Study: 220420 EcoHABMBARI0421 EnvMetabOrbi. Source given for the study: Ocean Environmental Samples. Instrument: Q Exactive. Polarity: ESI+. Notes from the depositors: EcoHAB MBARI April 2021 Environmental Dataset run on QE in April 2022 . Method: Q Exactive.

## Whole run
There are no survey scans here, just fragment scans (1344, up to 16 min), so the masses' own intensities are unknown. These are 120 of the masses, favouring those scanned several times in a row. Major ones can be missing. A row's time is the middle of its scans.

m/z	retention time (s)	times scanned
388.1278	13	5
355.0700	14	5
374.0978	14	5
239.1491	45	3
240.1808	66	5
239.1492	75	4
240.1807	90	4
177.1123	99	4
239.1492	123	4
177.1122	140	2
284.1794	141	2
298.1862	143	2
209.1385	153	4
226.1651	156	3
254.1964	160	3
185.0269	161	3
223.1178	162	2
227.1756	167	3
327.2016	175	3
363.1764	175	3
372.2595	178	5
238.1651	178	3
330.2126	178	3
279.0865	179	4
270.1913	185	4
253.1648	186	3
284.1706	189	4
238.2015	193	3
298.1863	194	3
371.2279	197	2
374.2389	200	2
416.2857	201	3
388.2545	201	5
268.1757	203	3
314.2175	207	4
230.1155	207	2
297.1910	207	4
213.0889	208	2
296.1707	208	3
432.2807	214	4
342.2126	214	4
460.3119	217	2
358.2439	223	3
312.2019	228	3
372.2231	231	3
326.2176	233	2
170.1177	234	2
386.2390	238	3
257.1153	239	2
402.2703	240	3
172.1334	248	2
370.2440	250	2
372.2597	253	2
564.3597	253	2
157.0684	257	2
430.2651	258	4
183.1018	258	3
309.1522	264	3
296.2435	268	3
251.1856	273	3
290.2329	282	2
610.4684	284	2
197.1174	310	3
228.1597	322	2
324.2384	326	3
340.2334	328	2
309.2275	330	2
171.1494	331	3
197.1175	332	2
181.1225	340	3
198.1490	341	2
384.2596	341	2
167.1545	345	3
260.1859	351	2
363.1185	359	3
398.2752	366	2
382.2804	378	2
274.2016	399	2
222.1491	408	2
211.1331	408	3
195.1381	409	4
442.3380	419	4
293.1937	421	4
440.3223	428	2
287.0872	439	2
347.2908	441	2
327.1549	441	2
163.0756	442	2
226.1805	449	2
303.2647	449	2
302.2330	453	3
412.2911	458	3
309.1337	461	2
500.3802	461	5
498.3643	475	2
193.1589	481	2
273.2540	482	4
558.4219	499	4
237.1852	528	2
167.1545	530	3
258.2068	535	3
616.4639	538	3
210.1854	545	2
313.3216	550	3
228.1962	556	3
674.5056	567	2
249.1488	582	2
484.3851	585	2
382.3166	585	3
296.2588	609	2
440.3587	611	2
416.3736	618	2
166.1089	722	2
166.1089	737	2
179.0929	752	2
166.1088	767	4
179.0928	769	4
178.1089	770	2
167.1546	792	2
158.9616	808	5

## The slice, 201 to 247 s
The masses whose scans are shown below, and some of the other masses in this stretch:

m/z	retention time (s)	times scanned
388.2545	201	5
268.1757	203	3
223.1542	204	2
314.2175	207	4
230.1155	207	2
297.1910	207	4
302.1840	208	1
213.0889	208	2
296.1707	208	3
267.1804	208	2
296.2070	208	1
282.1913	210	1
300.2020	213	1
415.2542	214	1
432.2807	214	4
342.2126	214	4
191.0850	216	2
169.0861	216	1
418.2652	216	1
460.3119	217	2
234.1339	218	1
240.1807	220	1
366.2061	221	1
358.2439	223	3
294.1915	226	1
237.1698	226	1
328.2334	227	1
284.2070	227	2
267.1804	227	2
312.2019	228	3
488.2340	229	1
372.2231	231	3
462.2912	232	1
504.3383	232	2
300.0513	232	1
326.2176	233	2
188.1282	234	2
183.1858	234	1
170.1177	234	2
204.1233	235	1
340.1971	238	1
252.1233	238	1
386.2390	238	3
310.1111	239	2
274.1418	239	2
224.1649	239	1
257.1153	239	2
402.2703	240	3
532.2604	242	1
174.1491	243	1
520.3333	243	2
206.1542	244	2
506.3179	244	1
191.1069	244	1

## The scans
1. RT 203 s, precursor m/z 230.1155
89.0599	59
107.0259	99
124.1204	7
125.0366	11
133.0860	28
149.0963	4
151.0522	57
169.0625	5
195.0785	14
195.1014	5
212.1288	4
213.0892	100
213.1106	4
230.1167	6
[M+NH4]+ of C8H17ClO4, probably 2-[2-[2-(2-chloroethoxy)ethoxy]ethoxy]ethanol, OCCOCCOCCOCCCl. (p = 0.72).
Ranked candidates for C8H17ClO4 [M+NH4]+:
  2-[2-[2-(2-chloroethoxy)ethoxy]ethoxy]ethanol, OCCOCCOCCOCCCl 72%
  none of these 28%
Fragment ions:
  230.1167 C8H21ClNO4+ (precursor)
  213.0892 C8H18ClO4+ (loss of NH3)
  195.0785 C8H16ClO3+ (loss of H2O + NH3)
  169.0625 C6H14ClO3+ (loss of C2H7NO)
  151.0522 C6H12ClO2+
  133.0860 C6H13O3+
  125.0366 C4H10ClO2+ (loss of C4H11NO2)
  107.0259 C4H8ClO+
  89.0599 C4H9O2+

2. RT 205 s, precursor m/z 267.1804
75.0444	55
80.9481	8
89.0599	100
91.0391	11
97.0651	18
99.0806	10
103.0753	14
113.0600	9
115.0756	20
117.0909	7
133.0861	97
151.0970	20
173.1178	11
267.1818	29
Likely formula C12H26O6 ([M+H]+, ion C12H27O6+). (p = 0.97).
Fragment ions:
  267.1818 C12H27O6+ (precursor)
  173.1178 C9H17O3+
  151.0970 C6H15O4+ (loss of C6H12O2)
  133.0861 C6H13O3+ (loss of C6H14O3)
  117.0909 C6H13O2+ (loss of C6H14O4)
  115.0756 C6H11O2+
  113.0600 C6H9O2+
  103.0753 C5H11O2+ (loss of C7H16O4)
  99.0806 C6H11O+
  97.0651 C6H9O+
  91.0391 C3H7O3+ (loss of C9H20O3)
  89.0599 C4H9O2+ (loss of C8H18O4)
  75.0444 C3H7O2+ (loss of C9H20O4)

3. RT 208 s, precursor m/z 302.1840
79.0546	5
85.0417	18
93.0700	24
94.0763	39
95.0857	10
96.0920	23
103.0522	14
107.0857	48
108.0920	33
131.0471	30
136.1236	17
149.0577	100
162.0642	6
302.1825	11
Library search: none. No formula scored well. Small ions: 107.0857 C8H11+, 95.0857 C7H11+, 93.0700 C7H9+.

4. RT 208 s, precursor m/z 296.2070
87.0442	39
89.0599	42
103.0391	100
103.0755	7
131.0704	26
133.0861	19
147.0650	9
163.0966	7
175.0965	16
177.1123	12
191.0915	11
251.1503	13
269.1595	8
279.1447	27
Ion formula probably C13H30NO6+. (p = 0.88).
Fragment ions:
  251.1503 C11H23O6+ (loss of C2H7N)
  177.1123 C8H17O4+ (loss of C5H13NO2)
  163.0966 C7H15O4+ (loss of C6H15NO2)
  147.0650 C6H11O4+
  133.0861 C6H13O3+ (loss of C7H17NO3)
  131.0704 C6H11O3+
  103.0755 C5H11O2+ (loss of C8H19NO4)
  103.0391 C4H7O3+
  89.0599 C4H9O2+
  87.0442 C4H7O2+

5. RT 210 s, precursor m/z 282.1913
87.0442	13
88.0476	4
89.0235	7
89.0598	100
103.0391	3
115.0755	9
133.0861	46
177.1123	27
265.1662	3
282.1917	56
[M+NH4]+ of C12H24O6, probably 18-Crown-6, C1COCCOCCOCCOCCOCCO1. (p = 0.79).
Ranked candidates for C12H24O6 [M+NH4]+:
  18-Crown-6, C1COCCOCCOCCOCCOCCO1 79%
  none of these 21%
Fragment ions:
  282.1917 C12H28NO6+ (precursor)
  177.1123 C8H17O4+ (loss of C4H11NO2)
  133.0861 C6H13O3+ (loss of C6H15NO3)
  115.0755 C6H11O2+
  89.0598 C4H9O2+ (loss of C8H19NO4)
  89.0235 C3H5O3+
  87.0442 C4H7O2+

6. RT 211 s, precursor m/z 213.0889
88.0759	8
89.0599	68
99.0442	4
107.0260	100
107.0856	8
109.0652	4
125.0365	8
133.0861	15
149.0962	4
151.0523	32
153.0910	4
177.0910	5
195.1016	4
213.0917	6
Elutes with scan 1, and the two masses fit one molecule, C8H17ClO4, as [M+NH4]+ there and [M+H]+ here. [M+H]+ of C8H17ClO4; best candidate, uncertain: 2-[2-[2-(2-chloroethoxy)ethoxy]ethoxy]ethanol, OCCOCCOCCOCCCl. (p = 0.52).
Ranked candidates for C8H17ClO4 [M+H]+:
  2-[2-[2-(2-chloroethoxy)ethoxy]ethoxy]ethanol, OCCOCCOCCOCCCl 52%
  none of these 48%
Fragment ions:
  151.0523 C6H12ClO2+ (loss of C2H6O2)
  133.0861 C6H13O3+ (loss of C2H5ClO)
  125.0365 C4H10ClO2+ (loss of C4H8O2)
  109.0652 C7H9O+
  107.0856 C8H11+
  107.0260 C4H8ClO+ (loss of C4H10O3)
  89.0599 C4H9O2+ (loss of C4H9ClO2)

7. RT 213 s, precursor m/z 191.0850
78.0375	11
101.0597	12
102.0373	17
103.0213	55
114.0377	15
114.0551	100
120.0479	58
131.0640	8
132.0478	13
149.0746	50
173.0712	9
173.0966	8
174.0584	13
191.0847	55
Composition C7H15N2O2S+; not identified further. (p = 1.00). Class: Carboxylic acids and derivatives.
Fragment ions:
  191.0847 C7H15N2O2S+ (precursor)
  174.0584 C7H12NO2S+ (loss of NH3)
  149.0746 C5H13N2OS+ (loss of C2H2O)
  132.0478 C5H10NOS+ (loss of C2H5NO)
  131.0640 C5H11N2S+ (loss of C2H4O2)
  120.0479 C4H10NOS+ (loss of C3H5NO)
  114.0551 C5H8NO2+ (loss of C2H7NS)
  114.0377 C5H8NS+ (loss of C2H7NO2)
  103.0213 C4H7OS+ (loss of C3H8N2O)
  102.0373 C4H8NS+ (loss of C3H7NO2)
  101.0597 C5H9O2+ (loss of C2H6N2S)
  78.0375 C2H8NS+ (loss of C5H7NO2)

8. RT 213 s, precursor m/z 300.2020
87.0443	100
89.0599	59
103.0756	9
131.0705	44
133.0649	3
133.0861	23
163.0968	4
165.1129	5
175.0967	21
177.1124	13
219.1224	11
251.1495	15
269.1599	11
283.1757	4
Likely formula C12H26O7 ([M+NH4]+, ion C12H30NO7+). (p = 0.98).
Ranked candidates for C12H26O7 [M+NH4]+:
  COC(COCCOCCOCCOCCO)OC 27%
  none of these 73%
Fragment ions:
  269.1599 C11H25O7+ (loss of CH5N)
  251.1495 C11H23O6+
  219.1224 C10H19O5+
  165.1129 C7H17O4+ (loss of C5H13NO3)
  163.0968 C7H15O4+
  133.0861 C6H13O3+
  131.0705 C6H11O3+
  103.0756 C5H11O2+
  89.0599 C4H9O2+
  87.0443 C4H7O2+

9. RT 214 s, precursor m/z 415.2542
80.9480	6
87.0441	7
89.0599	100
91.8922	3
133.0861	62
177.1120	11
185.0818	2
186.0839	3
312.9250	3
C18H38O10, seen as [M+H]+; assigned to Nonaethylene glycol, OCCOCCOCCOCCOCCOCCOCCOCCOCCO. (p = 0.92).
Ranked candidates for C18H38O10 [M+H]+:
  Nonaethylene glycol, OCCOCCOCCOCCOCCOCCOCCOCCOCCO 92%
  none of these 8%
Fragment ions:
  177.1120 C8H17O4+
  133.0861 C6H13O3+
  89.0599 C4H9O2+
  87.0441 C4H7O2+

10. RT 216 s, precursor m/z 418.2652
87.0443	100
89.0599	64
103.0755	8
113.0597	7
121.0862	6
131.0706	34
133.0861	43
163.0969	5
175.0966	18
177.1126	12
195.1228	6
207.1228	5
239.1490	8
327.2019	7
Likely formula C17H36O10 ([M+NH4]+, ion C17H40NO10+). (p = 0.92).
Fragment ions:
  327.2019 C14H31O8+ (loss of C3H9NO2)
  239.1490 C10H23O6+ (loss of C7H17NO4)
  207.1228 C9H19O5+
  195.1228 C8H19O5+
  177.1126 C8H17O4+
  175.0966 C8H15O4+
  163.0969 C7H15O4+
  133.0861 C6H13O3+
  131.0706 C6H11O3+
  121.0862 C5H13O3+
  113.0597 C6H9O2+
  103.0755 C5H11O2+
  89.0599 C4H9O2+
  87.0443 C4H7O2+

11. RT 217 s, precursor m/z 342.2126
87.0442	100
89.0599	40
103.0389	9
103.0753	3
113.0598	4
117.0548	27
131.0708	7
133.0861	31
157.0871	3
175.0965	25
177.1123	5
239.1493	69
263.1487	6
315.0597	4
Likely formula C14H28O8 ([M+NH4]+, ion C14H32NO8+). (p = 0.81).
Ranked candidates for C14H28O8 [M+NH4]+:
  COC(=O)CCOCCOCCOCCOCCOCCO 5%
  CC(C)(OCCOCCOCCOCCOCCO)C(=O)O (in silico) 4%
  formylmethyl hexaethylene glycol, O=CCOCCOCCOCCOCCOCCOCCO 3%
  none of these 88%
Fragment ions:
  263.1487 C12H23O6+
  239.1493 C10H23O6+ (loss of C4H9NO2)
  177.1123 C8H17O4+ (loss of C6H15NO4)
  175.0965 C8H15O4+
  133.0861 C6H13O3+
  131.0708 C6H11O3+
  117.0548 C5H9O3+
  113.0598 C6H9O2+
  103.0389 C4H7O3+
  89.0599 C4H9O2+
  87.0442 C4H7O2+

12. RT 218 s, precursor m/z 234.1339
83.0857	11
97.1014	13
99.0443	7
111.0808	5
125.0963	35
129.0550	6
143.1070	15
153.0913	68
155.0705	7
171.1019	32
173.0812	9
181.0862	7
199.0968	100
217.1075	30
Composition C10H20NO5+; not identified further. (p = 1.00).
Fragment ions:
  217.1075 C10H17O5+ (loss of NH3)
  199.0968 C10H15O4+ (loss of H2O + NH3)
  181.0862 C10H13O3+ (loss of 2 H2O + NH3)
  173.0812 C8H13O4+ (loss of C2H7NO)
  171.1019 C9H15O3+ (loss of CH5NO2)
  155.0705 C8H11O3+
  153.0913 C9H13O2+
  143.1070 C8H15O2+ (loss of C2H5NO3)
  129.0550 C6H9O3+ (loss of C4H11NO2)
  125.0963 C8H13O+ (loss of C2H7NO4)
  111.0808 C7H11O+ (loss of C3H9NO4)
  99.0443 C5H7O2+ (loss of C5H13NO3)
  97.1014 C7H13+ (loss of C3H7NO5)
  83.0857 C6H11+ (loss of C4H9NO5)

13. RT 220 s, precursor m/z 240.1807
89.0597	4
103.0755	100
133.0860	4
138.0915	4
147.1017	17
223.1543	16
C10H22O5, seen as [M+NH4]+; assigned to Tetraglyme, COCCOCCOCCOCCOC. (p = 0.97). Class: Organooxygen compounds.
Ranked candidates for C10H22O5 [M+NH4]+:
  Tetraglyme, COCCOCCOCCOCCOC 97%
  none of these 3%
Fragment ions:
  223.1543 C10H23O5+ (loss of NH3)
  147.1017 C7H15O3+
  103.0755 C5H11O2+
  89.0597 C4H9O2+

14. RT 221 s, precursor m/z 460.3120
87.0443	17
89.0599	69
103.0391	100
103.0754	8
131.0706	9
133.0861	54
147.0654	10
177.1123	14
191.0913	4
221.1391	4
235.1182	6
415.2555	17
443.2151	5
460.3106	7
Likely formula C20H42O10 ([M+NH4]+, ion C20H46NO10+). (p = 0.76). Class: Organooxygen compounds.
Ranked candidates for C20H42O10 [M+NH4]+:
  PEG-10EO, CCOCCOCCOCCOCCOCCOCCOCCOCCOCCO 12%
  none of these 88%
Fragment ions:
  460.3106 C20H46NO10+ (precursor)
  415.2555 C18H39O10+ (loss of C2H7N)
  235.1182 C10H19O6+
  221.1391 C10H21O5+
  191.0913 C8H15O5+
  177.1123 C8H17O4+
  147.0654 C6H11O4+
  133.0861 C6H13O3+
  131.0706 C6H11O3+
  103.0754 C5H11O2+
  103.0391 C4H7O3+
  89.0599 C4H9O2+
  87.0443 C4H7O2+

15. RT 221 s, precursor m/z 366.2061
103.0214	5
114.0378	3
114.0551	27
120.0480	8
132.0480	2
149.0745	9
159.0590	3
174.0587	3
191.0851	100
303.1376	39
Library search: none. Ranked ion formulas (unconfirmed): C15H32N3O5S+, score 0.82. If right, neutral C15H31N3O5S, [M+H]+. Under C15H32N3O5S+: assigned ions: 303.1376 C13H23N2O4S+, 149.0745 C5H13N2OS+, 120.0480 C4H10NOS+, 114.0551 C5H8NO2+, 103.0214 C4H7OS+.

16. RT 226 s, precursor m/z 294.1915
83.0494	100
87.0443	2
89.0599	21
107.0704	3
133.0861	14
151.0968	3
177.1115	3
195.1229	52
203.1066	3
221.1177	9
Ion formula probably C13H28NO6+. (p = 0.72).
Fragment ions:
  195.1229 C8H19O5+ (loss of C5H9NO)
  133.0861 C6H13O3+ (loss of C7H15NO3)
  89.0599 C4H9O2+
  83.0494 C5H7O+

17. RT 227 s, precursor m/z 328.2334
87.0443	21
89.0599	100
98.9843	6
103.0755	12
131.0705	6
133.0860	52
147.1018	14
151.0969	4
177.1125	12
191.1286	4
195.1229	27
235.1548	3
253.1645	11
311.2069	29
Likely formula C14H30O7 ([M+NH4]+, ion C14H34NO7+). (p = 0.99).
Ranked candidates for C14H30O7 [M+NH4]+:
  OCCCOCCOCCOCCOCCOCCCO 10%
  OCCCOCCCOCCOCCOCCOCCO (in silico) 5%
  CC(O)COC(C)COCCOCCOCCOCCO (in silico) 4%
  none of these 81%
Fragment ions:
  311.2069 C14H31O7+ (loss of NH3)
  253.1645 C11H25O6+ (loss of C3H9NO)
  195.1229 C8H19O5+ (loss of C6H15NO2)
  177.1125 C8H17O4+
  147.1018 C7H15O3+
  133.0860 C6H13O3+
  131.0705 C6H11O3+
  103.0755 C5H11O2+
  89.0599 C4H9O2+
  87.0443 C4H7O2+

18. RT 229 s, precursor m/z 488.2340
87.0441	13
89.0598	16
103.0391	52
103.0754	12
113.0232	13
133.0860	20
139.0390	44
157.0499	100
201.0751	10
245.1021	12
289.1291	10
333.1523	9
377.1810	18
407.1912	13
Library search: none. No formula scored well. Small ions: 157.0499 C7H9O4+, 139.0390 C7H7O3+, 133.0860 C6H13O3+, 113.0232 C5H5O3+, 103.0754 C5H11O2+, 103.0391 C4H7O3+, 89.0598 C4H9O2+, 87.0441 C4H7O2+. Often a marker: 133.0860 (polyethylene glycol unit), 89.0598 (polyethylene glycol unit); isomers are possible.

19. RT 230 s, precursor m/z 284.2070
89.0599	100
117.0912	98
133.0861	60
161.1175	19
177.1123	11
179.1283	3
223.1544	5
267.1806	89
[M+NH4]+ of C12H26O6; best candidate, uncertain: 3,6,9,12,15-Pentaoxaheptadecan-1-ol, CCOCCOCCOCCOCCOCCO. (p = 0.60).
Ranked candidates for C12H26O6 [M+NH4]+:
  3,6,9,12,15-Pentaoxaheptadecan-1-ol, CCOCCOCCOCCOCCOCCO 60%
  none of these 40%
Fragment ions:
  267.1806 C12H27O6+ (loss of NH3)
  223.1544 C10H23O5+ (loss of C2H7NO)
  133.0861 C6H13O3+
  117.0912 C6H13O2+
  89.0599 C4H9O2+

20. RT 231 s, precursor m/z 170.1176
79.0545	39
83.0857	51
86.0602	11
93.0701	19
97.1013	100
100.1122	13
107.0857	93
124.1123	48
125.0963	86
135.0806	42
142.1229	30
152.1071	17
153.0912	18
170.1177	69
Composition C9H16NO2+; not identified further. (p = 1.00).
Fragment ions:
  170.1177 C9H16NO2+ (precursor)
  153.0912 C9H13O2+ (loss of NH3)
  152.1071 C9H14NO+ (loss of H2O)
  142.1229 C8H16NO+ (loss of CO)
  135.0806 C9H11O+ (loss of H2O + NH3)
  125.0963 C8H13O+ (loss of CH3NO)
  124.1123 C8H14N+ (loss of CH2O2)
  107.0857 C8H11+ (loss of CH5NO2)
  100.1122 C6H14N+ (loss of C3H2O2)
  97.1013 C7H13+ (loss of C2H3NO2)
  93.0701 C7H9+ (loss of C2H7NO2)
  86.0602 C4H8NO+ (loss of C5H8O)
  83.0857 C6H11+ (loss of C3H5NO2)
  79.0545 C6H7+ (loss of C3H9NO2)

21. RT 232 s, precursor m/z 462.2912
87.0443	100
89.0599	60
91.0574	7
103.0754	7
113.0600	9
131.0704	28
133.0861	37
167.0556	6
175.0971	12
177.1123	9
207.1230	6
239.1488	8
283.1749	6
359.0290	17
Tentatively OCCOCCOCCOCCOCCOCCOCCOCCOCCOCO or a related isomer (C19H40O11, [M+NH4]+). (p = 0.51).
Fragment ions:
  283.1749 C12H27O7+ (loss of C7H17NO4)
  239.1488 C10H23O6+
  207.1230 C9H19O5+
  177.1123 C8H17O4+
  175.0971 C8H15O4+
  167.0556 C5H11O6+
  133.0861 C6H13O3+
  131.0704 C6H11O3+
  113.0600 C6H9O2+
  103.0754 C5H11O2+
  89.0599 C4H9O2+
  87.0443 C4H7O2+

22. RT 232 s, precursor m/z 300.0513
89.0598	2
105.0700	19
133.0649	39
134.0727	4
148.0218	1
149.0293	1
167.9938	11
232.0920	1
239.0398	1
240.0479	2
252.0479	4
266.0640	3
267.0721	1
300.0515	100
Likely formula C16H13NOS2 ([M+H]+, ion C16H14NOS2+). (p = 0.87).
Fragment ions:
  300.0515 C16H14NOS2+ (precursor)
  266.0640 C16H12NOS+ (loss of H2S)
  252.0479 C15H10NOS+ (loss of CH4S)
  240.0479 C14H10NOS+ (loss of C2H4S)
  167.9938 C7H6NS2+ (loss of C9H8O)
  134.0727 C9H10O+•
  133.0649 C9H9O+ (loss of C7H5NS2)
  105.0700 C8H9+ (loss of C8H5NOS2)

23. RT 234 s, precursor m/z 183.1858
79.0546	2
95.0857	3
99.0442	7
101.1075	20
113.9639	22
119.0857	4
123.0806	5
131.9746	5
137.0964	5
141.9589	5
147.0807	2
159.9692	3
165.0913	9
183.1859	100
Likely formula C11H22N2 ([M+H]+, ion C11H23N2+).

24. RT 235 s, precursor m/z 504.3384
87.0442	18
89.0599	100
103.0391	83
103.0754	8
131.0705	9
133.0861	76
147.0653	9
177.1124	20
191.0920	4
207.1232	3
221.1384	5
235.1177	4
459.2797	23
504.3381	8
Likely formula C22H46O11 ([M+NH4]+, ion C22H50NO11+). (p = 0.76). Class: Organooxygen compounds.
Fragment ions:
  504.3381 C22H50NO11+ (precursor)
  459.2797 C20H43O11+ (loss of C2H7N)
  221.1384 C10H21O5+
  177.1124 C8H17O4+
  147.0653 C6H11O4+
  133.0861 C6H13O3+
  131.0705 C6H11O3+
  103.0754 C5H11O2+
  103.0391 C4H7O3+
  89.0599 C4H9O2+
  87.0442 C4H7O2+

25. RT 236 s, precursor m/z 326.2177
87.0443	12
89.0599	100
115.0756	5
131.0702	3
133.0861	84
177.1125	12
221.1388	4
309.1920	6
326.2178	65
Likely formula C14H28O7 ([M+NH4]+, ion C14H32NO7+). (p = 0.93).
Ranked candidates:
  21-Crown-7, C1COCCOCCOCCOCCOCCOCCO1 as [M+NH4]+ 45%
  C=COCCOCCOCCOCCOCCOCCO as [M+NH4]+ 12%
  2-methyl-1,3,6,9,12,15,18-heptaoxacycloicosane, CC1OCCOCCOCCOCCOCCOCCO1 as [M+NH4]+ 7%
  NCCOCCOCCOCCOCCOCCOCCO as [M+H]+ 3%
  none of these 33%
Fragment ions:
  326.2178 C14H32NO7+ (precursor)
  309.1920 C14H29O7+ (loss of NH3)
  221.1388 C10H21O5+ (loss of C4H11NO2)
  177.1125 C8H17O4+ (loss of C6H15NO3)
  133.0861 C6H13O3+ (loss of C8H19NO4)
  115.0756 C6H11O2+
  89.0599 C4H9O2+
  87.0443 C4H7O2+

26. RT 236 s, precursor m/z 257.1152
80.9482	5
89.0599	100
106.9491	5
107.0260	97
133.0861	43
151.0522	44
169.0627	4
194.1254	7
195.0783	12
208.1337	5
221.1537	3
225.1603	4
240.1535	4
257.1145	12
[M+H]+ of C10H21ClO5; best candidate, uncertain: 2-[2-[2-[2-(2-chloroethoxy)ethoxy]ethoxy]ethoxy]ethanol, OCCOCCOCCOCCOCCCl. (p = 0.64).
Ranked candidates for C10H21ClO5 [M+H]+:
  2-[2-[2-[2-(2-chloroethoxy)ethoxy]ethoxy]ethoxy]ethanol, OCCOCCOCCOCCOCCCl 64%
  none of these 36%
Fragment ions:
  257.1145 C10H22ClO5+ (precursor)
  195.0783 C8H16ClO3+ (loss of C2H6O2)
  151.0522 C6H12ClO2+ (loss of C4H10O3)
  133.0861 C6H13O3+ (loss of C4H9ClO2)
  107.0260 C4H8ClO+ (loss of C6H14O4)
  89.0599 C4H9O2+ (loss of C6H13ClO3)

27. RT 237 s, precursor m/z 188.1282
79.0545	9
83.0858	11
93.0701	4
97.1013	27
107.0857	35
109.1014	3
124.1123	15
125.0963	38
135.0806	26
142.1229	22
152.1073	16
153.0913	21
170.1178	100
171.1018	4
[M+H]+ of C9H17NO3; best candidate, uncertain: 9-amino-9-oxononanoic acid, NC(=O)CCCCCCCC(=O)O. (p = 0.53).
Ranked candidates for C9H17NO3 [M+H]+:
  9-amino-9-oxononanoic acid, NC(=O)CCCCCCCC(=O)O 53%
  8-amino-7-oxononanoic acid, CC(N)C(=O)CCCCCC(=O)O 7%
  8-amino-2-methyl-8-oxooctanoic acid, CC(CCCCCC(N)=O)C(=O)O 5%
  none of these 35%
Fragment ions:
  171.1018 C9H15O3+ (loss of NH3)
  170.1178 C9H16NO2+ (loss of H2O)
  153.0913 C9H13O2+ (loss of H2O + NH3)
  152.1073 C9H14NO+ (loss of 2 H2O)
  142.1229 C8H16NO+ (loss of CH2O2)
  135.0806 C9H11O+ (loss of 2 H2O + NH3)
  125.0963 C8H13O+ (loss of CH5NO2)
  124.1123 C8H14N+ (loss of CH2O2 + H2O)
  107.0857 C8H11+
  97.1013 C7H13+ (loss of C2H5NO3)
  93.0701 C7H9+
  83.0858 C6H11+ (loss of C3H7NO3)
  79.0545 C6H7+

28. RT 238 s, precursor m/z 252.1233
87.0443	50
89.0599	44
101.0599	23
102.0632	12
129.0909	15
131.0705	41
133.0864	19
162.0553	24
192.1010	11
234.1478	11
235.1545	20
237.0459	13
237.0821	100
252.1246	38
Ion formula probably C13H18NO4+. (p = 0.71).
Fragment ions:
  252.1246 C13H18NO4+ (precursor)
  162.0553 C9H8NO2+ (loss of C4H10O2)
  133.0864 C6H13O3+ (loss of C7H5NO)
  131.0705 C6H11O3+ (loss of C7H7NO)
  129.0909 C7H13O2+ (loss of C6H5NO2)
  101.0599 C5H9O2+ (loss of C8H9NO2)
  89.0599 C4H9O2+ (loss of C9H9NO2)
  87.0443 C4H7O2+ (loss of C9H11NO2)

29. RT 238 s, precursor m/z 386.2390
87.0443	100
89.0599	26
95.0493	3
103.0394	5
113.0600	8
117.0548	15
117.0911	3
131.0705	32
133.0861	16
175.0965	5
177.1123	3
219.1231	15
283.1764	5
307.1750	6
Likely formula C16H32O9 ([M+NH4]+, ion C16H36NO9+). (p = 0.88).
Ranked candidates for C16H32O9 [M+NH4]+:
  COC(=O)CCOCCOCCOCCOCCOCCOCCO 13%
  none of these 87%
Fragment ions:
  307.1750 C14H27O7+
  283.1764 C12H27O7+ (loss of C4H9NO2)
  175.0965 C8H15O4+
  133.0861 C6H13O3+
  131.0705 C6H11O3+
  117.0548 C5H9O3+
  113.0600 C6H9O2+
  103.0394 C4H7O3+
  89.0599 C4H9O2+
  87.0443 C4H7O2+

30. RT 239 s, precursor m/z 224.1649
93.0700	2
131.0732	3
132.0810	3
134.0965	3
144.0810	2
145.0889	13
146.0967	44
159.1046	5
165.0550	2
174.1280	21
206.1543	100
Likely formula C13H21NO2 ([M+H]+, ion C13H22NO2+). (p = 0.99).
Ranked candidates for C13H21NO2 [M+H]+:
  [2-[ethyl(2-methoxyethyl)amino]-5-methylphenyl]methanol, CCN(CCOC)c1ccc(C)cc1CO 8%
  1-(2-ethyl-6-methylanilino)-3-methoxypropan-2-ol, CCc1cccc(C)c1NCC(O)COC 5%
  none of these 87%
Fragment ions:
  206.1543 C13H20NO+ (loss of H2O)
  174.1280 C12H16N+
  146.0967 C10H12N+
  145.0889 C10H11N+•

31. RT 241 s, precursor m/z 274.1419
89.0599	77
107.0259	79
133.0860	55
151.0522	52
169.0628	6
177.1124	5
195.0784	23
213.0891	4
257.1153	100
Comes out with scan 26, and together they fit one molecule, C10H21ClO5, as [M+H]+ there and [M+NH4]+ here. [M+NH4]+ of C10H21ClO5, probably 2-[2-[2-[2-(2-chloroethoxy)ethoxy]ethoxy]ethoxy]ethanol, OCCOCCOCCOCCOCCCl. (p = 0.72).
Ranked candidates for C10H21ClO5 [M+NH4]+:
  2-[2-[2-[2-(2-chloroethoxy)ethoxy]ethoxy]ethoxy]ethanol, OCCOCCOCCOCCOCCCl 72%
  none of these 28%
Fragment ions:
  257.1153 C10H22ClO5+ (loss of NH3)
  195.0784 C8H16ClO3+
  177.1124 C8H17O4+
  169.0628 C6H14ClO3+ (loss of C4H11NO2)
  133.0860 C6H13O3+
  107.0259 C4H8ClO+
  89.0599 C4H9O2+

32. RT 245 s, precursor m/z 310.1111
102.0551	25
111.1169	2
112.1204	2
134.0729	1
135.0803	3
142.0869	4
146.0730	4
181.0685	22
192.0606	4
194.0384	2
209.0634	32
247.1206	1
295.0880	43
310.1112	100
Likely formula C15H19NO4S ([M+H]+, ion C15H20NO4S+). (p = 0.83).
Fragment ions:
  310.1112 C15H20NO4S+ (precursor)
  295.0880 C14H17NO4S+•
  209.0634 C11H13O2S+ (loss of C4H7NO2)
  181.0685 C10H13OS+ (loss of C5H7NO3)
  142.0869 C7H12NO2+ (loss of C8H8O2S)
  135.0803 C9H11O+ (loss of C6H9NO3S)
  111.1169 C8H15+ (loss of C7H5NO4S)
  102.0551 C4H8NO2+

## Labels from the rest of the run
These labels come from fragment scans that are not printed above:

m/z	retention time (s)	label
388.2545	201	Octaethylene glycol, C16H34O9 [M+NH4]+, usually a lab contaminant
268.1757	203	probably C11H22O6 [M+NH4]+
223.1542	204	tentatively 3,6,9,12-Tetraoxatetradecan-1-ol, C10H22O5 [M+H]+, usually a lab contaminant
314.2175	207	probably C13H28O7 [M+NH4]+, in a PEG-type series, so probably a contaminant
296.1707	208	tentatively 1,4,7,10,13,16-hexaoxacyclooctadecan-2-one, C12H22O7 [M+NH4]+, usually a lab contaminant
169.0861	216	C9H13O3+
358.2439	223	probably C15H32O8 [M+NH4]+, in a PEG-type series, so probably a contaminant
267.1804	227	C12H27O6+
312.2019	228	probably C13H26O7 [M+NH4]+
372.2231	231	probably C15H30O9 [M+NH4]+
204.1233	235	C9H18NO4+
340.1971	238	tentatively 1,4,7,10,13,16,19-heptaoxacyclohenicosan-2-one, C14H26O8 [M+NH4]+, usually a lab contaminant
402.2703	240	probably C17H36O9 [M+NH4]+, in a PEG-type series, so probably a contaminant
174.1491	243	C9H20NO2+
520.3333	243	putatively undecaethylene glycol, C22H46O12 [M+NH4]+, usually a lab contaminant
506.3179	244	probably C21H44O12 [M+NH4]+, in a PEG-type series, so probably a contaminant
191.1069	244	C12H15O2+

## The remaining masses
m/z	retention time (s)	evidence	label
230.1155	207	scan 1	likely 2-[2-[2-(2-chloroethoxy)ethoxy]ethoxy]ethanol, C8H17ClO4 [M+NH4]+, usually a lab contaminant
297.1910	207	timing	probably [M+H]+ of the molecule that gives 314.2175 (C13H28O7), in a PEG-type series, so probably a contaminant
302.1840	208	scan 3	unlabelled
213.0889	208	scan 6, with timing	probably [M+H]+ of the molecule that gives 230.1155 (C8H17ClO4), usually a lab contaminant
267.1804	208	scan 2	probably C12H26O6 [M+H]+
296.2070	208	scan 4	tentatively C13H30NO6+
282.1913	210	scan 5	likely 18-Crown-6, C12H24O6 [M+NH4]+, usually a lab contaminant
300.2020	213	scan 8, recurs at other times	probably C12H26O7 [M+NH4]+ (perhaps background, or a peak's tail)
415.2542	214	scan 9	Nonaethylene glycol, C18H38O10 [M+H]+, usually a lab contaminant
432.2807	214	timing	probably [M+NH4]+ of the molecule that gives 415.2542 (Nonaethylene glycol), usually a lab contaminant
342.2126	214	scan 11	probably C14H28O8 [M+NH4]+, in a PEG-type series, so probably a contaminant
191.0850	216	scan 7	C7H15N2O2S+
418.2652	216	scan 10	probably C17H36O10 [M+NH4]+, in a PEG-type series, so probably a contaminant
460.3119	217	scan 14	probably C20H42O10 [M+NH4]+, in a PEG-type series, so probably a contaminant
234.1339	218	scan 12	C10H20NO5+
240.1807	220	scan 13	Tetraglyme, C10H22O5 [M+NH4]+, usually a lab contaminant
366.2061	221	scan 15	unlabelled
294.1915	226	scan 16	tentatively C13H28NO6+
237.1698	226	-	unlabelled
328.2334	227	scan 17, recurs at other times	probably C14H30O7 [M+NH4]+ (perhaps background, or a peak's tail)
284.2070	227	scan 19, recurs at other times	tentatively 3,6,9,12,15-Pentaoxaheptadecan-1-ol, C12H26O6 [M+NH4]+, usually a lab contaminant (perhaps background, or a peak's tail)
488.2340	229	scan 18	unlabelled
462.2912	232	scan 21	tentatively OCCOCCOCCOCCOCCOCCOCCOCCOCCOCO or an isomer, C19H40O11 [M+NH4]+, usually a lab contaminant
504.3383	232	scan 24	probably C22H46O11 [M+NH4]+, in a PEG-type series, so probably a contaminant
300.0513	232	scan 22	probably C16H13NOS2 [M+H]+
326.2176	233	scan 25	probably C14H28O7 [M+NH4]+
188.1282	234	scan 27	tentatively 9-amino-9-oxononanoic acid, C9H17NO3 [M+H]+
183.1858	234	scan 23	probably C11H22N2 [M+H]+
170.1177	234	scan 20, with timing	probably [M+H-H2O]+ of the molecule that gives 188.1282 (tentatively 9-amino-9-oxononanoic acid)
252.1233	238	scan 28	tentatively C13H18NO4+
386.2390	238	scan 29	probably C16H32O9 [M+NH4]+, in a PEG-type series, so probably a contaminant
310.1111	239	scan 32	probably C15H19NO4S [M+H]+
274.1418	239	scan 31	likely 2-[2-[2-[2-(2-chloroethoxy)ethoxy]ethoxy]ethoxy]ethanol, C10H21ClO5 [M+NH4]+, usually a lab contaminant
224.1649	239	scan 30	probably C13H21NO2 [M+H]+
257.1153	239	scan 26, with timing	probably [M+H]+ of the molecule that gives 274.1418 (C10H21ClO5), usually a lab contaminant
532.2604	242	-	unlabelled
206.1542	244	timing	probably [M+H-H2O]+ of the molecule that gives 224.1649 (C13H21NO2)

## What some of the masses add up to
- At 207 s, 2 masses probably come from one molecule, C13H28O7, in a PEG-type series, so probably a contaminant: 314.2175 [M+NH4]+ and 297.1910 [M+H]+.
- At 207 s, 2 masses probably come from one molecule, likely 2-[2-[2-(2-chloroethoxy)ethoxy]ethoxy]ethanol (C8H17ClO4), usually a lab contaminant: 230.1155 [M+NH4]+ and 213.0889 [M+H]+.
- At 214 s, 2 masses probably come from one molecule, Nonaethylene glycol (C18H38O10), usually a lab contaminant: 415.2542 [M+H]+ and 432.2807 [M+NH4]+.
- At 234 s, 2 masses probably come from one molecule, tentatively 9-amino-9-oxononanoic acid (C9H17NO3): 188.1282 [M+H]+ and 170.1177 [M+H-H2O]+.
- At 239 s, 2 masses probably come from one molecule, likely 2-[2-[2-[2-(2-chloroethoxy)ethoxy]ethoxy]ethoxy]ethanol (C10H21ClO5), usually a lab contaminant: 274.1418 [M+NH4]+ and 257.1153 [M+H]+.
- At 239 s, 2 masses probably come from one molecule, C13H21NO2: 224.1649 [M+H]+ and 206.1542 [M+H-H2O]+.